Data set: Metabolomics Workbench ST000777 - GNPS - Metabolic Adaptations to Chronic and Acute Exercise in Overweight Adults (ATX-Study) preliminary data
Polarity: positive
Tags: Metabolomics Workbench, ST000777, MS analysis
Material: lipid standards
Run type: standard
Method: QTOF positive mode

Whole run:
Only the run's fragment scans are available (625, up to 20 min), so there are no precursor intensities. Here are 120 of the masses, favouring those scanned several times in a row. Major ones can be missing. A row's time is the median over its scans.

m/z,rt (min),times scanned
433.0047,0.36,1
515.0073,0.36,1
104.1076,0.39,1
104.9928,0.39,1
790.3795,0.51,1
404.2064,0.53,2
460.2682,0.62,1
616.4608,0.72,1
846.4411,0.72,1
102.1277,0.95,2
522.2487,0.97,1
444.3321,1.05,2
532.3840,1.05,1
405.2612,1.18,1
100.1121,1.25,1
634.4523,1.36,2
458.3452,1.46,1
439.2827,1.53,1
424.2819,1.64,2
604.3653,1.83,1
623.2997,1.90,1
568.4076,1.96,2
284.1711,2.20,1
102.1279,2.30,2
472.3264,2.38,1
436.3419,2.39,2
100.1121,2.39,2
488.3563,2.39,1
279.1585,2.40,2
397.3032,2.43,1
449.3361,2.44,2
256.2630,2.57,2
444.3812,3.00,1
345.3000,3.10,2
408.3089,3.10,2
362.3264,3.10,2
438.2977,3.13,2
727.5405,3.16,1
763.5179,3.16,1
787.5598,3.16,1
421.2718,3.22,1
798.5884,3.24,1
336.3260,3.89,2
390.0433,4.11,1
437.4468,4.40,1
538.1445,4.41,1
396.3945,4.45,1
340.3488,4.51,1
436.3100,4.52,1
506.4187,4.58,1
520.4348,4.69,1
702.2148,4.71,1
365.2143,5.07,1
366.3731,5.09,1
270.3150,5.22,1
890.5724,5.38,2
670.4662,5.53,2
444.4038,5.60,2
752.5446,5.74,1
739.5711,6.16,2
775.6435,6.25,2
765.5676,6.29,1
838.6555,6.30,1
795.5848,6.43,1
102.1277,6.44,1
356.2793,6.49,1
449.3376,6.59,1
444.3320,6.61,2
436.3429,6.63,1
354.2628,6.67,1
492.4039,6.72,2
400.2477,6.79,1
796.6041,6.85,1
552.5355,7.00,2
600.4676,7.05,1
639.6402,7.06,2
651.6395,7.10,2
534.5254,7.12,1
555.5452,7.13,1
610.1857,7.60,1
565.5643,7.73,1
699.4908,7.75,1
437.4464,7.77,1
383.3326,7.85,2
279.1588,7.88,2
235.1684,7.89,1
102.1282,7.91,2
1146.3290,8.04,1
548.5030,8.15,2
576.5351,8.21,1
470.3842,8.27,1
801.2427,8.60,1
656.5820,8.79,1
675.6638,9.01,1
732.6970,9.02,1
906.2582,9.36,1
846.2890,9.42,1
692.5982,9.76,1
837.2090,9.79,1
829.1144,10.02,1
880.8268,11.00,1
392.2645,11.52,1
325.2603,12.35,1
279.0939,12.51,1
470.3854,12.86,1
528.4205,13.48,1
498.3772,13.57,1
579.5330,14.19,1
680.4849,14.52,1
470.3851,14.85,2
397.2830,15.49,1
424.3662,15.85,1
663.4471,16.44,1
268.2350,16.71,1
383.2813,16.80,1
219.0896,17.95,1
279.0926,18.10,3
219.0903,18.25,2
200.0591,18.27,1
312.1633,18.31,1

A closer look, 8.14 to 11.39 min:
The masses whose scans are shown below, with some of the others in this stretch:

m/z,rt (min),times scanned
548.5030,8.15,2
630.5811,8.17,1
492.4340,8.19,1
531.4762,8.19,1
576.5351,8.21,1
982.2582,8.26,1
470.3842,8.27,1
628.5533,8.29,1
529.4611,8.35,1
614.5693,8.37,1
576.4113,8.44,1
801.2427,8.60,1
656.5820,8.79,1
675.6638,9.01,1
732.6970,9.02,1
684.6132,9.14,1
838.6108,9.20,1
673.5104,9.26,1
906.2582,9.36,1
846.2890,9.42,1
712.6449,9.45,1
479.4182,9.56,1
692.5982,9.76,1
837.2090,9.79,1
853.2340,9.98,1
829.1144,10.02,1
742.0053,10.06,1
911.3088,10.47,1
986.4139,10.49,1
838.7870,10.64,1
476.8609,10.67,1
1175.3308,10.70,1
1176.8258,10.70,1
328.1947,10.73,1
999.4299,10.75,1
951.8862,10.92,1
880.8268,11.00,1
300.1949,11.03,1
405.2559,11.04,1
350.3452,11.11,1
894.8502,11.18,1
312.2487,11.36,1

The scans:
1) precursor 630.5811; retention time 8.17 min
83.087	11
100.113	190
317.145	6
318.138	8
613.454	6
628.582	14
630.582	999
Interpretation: Tentatively the lipid Cer 39:1;O2 (C39H77NO3, [M+Na]+). This ion alone may not settle the call. Estimated probability 0.69.
Assigned peaks:
630.582: C39H77NNaO3+ (precursor)
100.113: C6H14N+
83.087: C6H11+

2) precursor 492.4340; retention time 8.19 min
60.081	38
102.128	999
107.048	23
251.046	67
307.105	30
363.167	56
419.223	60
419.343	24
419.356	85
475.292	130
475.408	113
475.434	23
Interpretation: Precursor loses NH3 to 475.408. By mass alone: 102.128 C6H16N+. Tentative formulas, best first: C30H58N3S+ 0.49; C33H54N3+ 0.23.

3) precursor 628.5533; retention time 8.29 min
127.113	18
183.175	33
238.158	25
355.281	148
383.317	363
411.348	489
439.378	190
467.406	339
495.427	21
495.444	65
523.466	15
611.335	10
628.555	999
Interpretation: triacylglycerol; TG 34:0; C37H70O6; [M+NH4]+.
Assigned peaks:
628.555: C37H74NO6+ (precursor)
467.406: C29H55O4+
439.378: C27H51O4+
411.348: C25H47O4+
383.317: C23H43O4+
238.158: C17H20N+
183.175: C12H23O+

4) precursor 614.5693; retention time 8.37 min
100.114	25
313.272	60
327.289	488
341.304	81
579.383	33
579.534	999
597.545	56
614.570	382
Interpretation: DG 17:0_17:0, C37H72O5, [M+NH4]+; diacylglycerol by its class-specific fragments.
Assigned peaks:
614.570: C37H76NO5+ (precursor)
597.545: C37H73O5+ (loss of NH3)
579.534: C37H71O4+ (loss of H2O + NH3)
341.304: C21H41O3+
327.289: C20H39O3+
313.272: C19H37O3+

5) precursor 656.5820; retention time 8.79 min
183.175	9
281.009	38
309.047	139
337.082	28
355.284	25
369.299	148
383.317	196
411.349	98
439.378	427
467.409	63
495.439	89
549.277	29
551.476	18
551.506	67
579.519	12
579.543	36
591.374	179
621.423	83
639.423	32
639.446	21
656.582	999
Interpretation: Level 3: TG 36:0 | C39H74O6 | [M+NH4]+.
Assigned peaks:
656.582: C39H78NO6+ (precursor)
551.506: C35H67O4+
495.439: C31H59O4+
467.409: C29H55O4+
439.378: C27H51O4+
411.349: C25H47O4+
383.317: C23H43O4+
369.299: C22H41O4+
355.284: C21H39O4+

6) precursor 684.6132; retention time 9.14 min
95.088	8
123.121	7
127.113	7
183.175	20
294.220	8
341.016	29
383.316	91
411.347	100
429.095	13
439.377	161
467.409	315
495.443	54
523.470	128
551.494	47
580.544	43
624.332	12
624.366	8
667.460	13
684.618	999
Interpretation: [M+NH4]+ of TG 38:0, C41H78O6 (rule-based lipid annotation).
Assigned peaks:
684.618: C41H82NO6+ (precursor)
580.544: C40H70NO+
523.470: C33H63O4+
495.443: C31H59O4+
467.409: C29H55O4+
439.377: C27H51O4+
411.347: C25H47O4+
383.316: C23H43O4+
183.175: C12H23O+

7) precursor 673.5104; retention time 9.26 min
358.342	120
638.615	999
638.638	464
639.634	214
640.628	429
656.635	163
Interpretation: Likely inorganic or metal-containing ion. Estimated probability 0.80.

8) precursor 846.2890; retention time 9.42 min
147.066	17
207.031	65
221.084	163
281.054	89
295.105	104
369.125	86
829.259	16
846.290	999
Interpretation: Likely siloxane background ion. Estimated probability 0.95.

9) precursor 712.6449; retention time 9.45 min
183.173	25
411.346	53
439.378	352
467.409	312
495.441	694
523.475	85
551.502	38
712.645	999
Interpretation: Lipid: TG 40:0 (C43H82O6, [M+NH4]+).
Assigned peaks:
712.645: C43H86NO6+ (precursor)
551.502: C35H67O4+
523.475: C33H63O4+
495.441: C31H59O4+
467.409: C29H55O4+
439.378: C27H51O4+
411.346: C25H47O4+

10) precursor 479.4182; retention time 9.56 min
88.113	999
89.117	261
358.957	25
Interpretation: By mass alone: 88.113 C5H14N+. Tentative formulas, best first: C29H55N2O3+ 0.23.

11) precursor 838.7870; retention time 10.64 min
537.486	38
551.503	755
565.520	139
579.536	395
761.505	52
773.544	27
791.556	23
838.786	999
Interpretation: Lipid: TG 49:0 (C52H100O6, [M+NH4]+).
Assigned peaks:
838.786: C52H104NO6+ (precursor)
579.536: C37H71O4+
565.520: C36H69O4+
551.503: C35H67O4+
537.486: C34H65O4+

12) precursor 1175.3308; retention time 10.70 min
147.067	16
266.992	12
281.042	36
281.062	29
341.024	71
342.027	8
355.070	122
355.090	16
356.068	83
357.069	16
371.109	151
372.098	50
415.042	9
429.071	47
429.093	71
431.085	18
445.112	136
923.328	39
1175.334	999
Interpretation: Likely siloxane background ion. This scan alone may not settle the call. Estimated probability 0.93.

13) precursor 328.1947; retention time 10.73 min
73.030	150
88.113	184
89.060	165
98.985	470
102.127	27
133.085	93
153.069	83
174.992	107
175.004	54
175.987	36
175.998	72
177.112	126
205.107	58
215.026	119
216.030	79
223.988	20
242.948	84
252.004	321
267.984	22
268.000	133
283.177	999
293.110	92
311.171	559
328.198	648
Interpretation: Tentatively O=COCCOCCOCCOCCOCCOCCO or a related isomer (C13H26O8, [M+NH4]+). Estimated probability 0.52.
Structure candidates for C13H26O8 [M+NH4]+, most likely first:
O=COCCOCCOCCOCCOCCOCCO 0.39
not listed 0.61
Assigned peaks:
328.198: C13H30NO8+ (precursor)
311.171: C13H27O8+ (loss of NH3)
283.177: C12H27O7+ (loss of CH3NO)
177.112: C8H17O4+
153.069: C12H9+
133.085: C6H13O3+
89.060: C4H9O2+

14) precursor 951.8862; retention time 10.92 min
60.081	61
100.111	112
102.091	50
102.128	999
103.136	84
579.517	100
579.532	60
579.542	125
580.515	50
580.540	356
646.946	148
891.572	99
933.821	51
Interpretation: By mass alone: 102.128 C6H16N+, 100.111 C6H14N+, 60.081 C3H10N+.

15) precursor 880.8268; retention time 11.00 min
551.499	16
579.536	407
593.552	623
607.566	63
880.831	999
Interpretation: [M+NH4]+ of TG 52:0, C55H106O6 (rule-based lipid annotation).
Assigned peaks:
880.831: C55H110NO6+ (precursor)
607.566: C39H75O4+
593.552: C38H73O4+
579.536: C37H71O4+

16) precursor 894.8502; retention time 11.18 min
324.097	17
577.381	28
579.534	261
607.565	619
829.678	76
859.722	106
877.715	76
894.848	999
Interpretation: triacylglycerol; TG 53:0; C56H108O6; [M+NH4]+.
Assigned peaks:
894.848: C56H112NO6+ (precursor)
607.565: C39H75O4+
579.534: C37H71O4+

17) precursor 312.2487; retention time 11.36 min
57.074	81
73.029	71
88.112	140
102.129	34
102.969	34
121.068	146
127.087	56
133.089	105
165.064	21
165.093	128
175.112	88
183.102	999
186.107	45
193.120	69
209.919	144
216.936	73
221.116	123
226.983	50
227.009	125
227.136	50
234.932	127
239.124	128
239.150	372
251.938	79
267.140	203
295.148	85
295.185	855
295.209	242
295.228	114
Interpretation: By mass alone: 88.112 C5H14N+, 73.029 C3H5O2+.

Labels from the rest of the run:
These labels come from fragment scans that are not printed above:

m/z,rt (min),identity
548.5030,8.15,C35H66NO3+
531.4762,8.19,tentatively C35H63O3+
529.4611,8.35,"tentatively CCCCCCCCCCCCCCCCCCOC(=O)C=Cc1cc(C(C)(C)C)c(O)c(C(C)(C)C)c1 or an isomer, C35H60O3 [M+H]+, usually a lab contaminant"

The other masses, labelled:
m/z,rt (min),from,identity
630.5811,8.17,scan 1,"tentatively Cer 39:1;O2, C39H77NO3 [M+Na]+"
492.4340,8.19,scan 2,unlabelled
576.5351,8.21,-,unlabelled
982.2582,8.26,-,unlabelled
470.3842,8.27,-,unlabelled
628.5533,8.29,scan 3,"TG 34:0, C37H70O6 [M+NH4]+"
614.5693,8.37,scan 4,"DG 17:0_17:0, C37H72O5 [M+NH4]+"
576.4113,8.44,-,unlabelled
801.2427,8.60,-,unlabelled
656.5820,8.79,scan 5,"TG 36:0, C39H74O6 [M+NH4]+"
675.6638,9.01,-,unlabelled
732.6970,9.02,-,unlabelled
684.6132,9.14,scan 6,"TG 38:0, C41H78O6 [M+NH4]+"
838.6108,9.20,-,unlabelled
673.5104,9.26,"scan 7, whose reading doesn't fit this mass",unlabelled
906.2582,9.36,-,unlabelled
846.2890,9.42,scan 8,probably a siloxane background ion
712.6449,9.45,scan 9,"TG 40:0, C43H82O6 [M+NH4]+"
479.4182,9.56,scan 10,unlabelled
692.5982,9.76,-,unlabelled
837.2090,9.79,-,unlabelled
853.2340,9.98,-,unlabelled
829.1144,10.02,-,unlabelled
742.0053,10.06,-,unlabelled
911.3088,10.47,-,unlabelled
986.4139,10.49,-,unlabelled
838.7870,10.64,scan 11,"TG 49:0, C52H100O6 [M+NH4]+"
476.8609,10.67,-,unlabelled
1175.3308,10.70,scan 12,probably a siloxane background ion
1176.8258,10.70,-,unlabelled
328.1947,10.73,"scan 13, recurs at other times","tentatively O=COCCOCCOCCOCCOCCOCCO or an isomer, C13H26O8 [M+NH4]+, usually a lab contaminant (perhaps background, or a peak's tail)"
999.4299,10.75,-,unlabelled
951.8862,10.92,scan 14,unlabelled
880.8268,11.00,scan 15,"TG 52:0, C55H106O6 [M+NH4]+"
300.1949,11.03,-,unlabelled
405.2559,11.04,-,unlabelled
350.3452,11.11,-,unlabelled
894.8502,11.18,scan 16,"TG 53:0, C56H108O6 [M+NH4]+"
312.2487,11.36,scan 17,unlabelled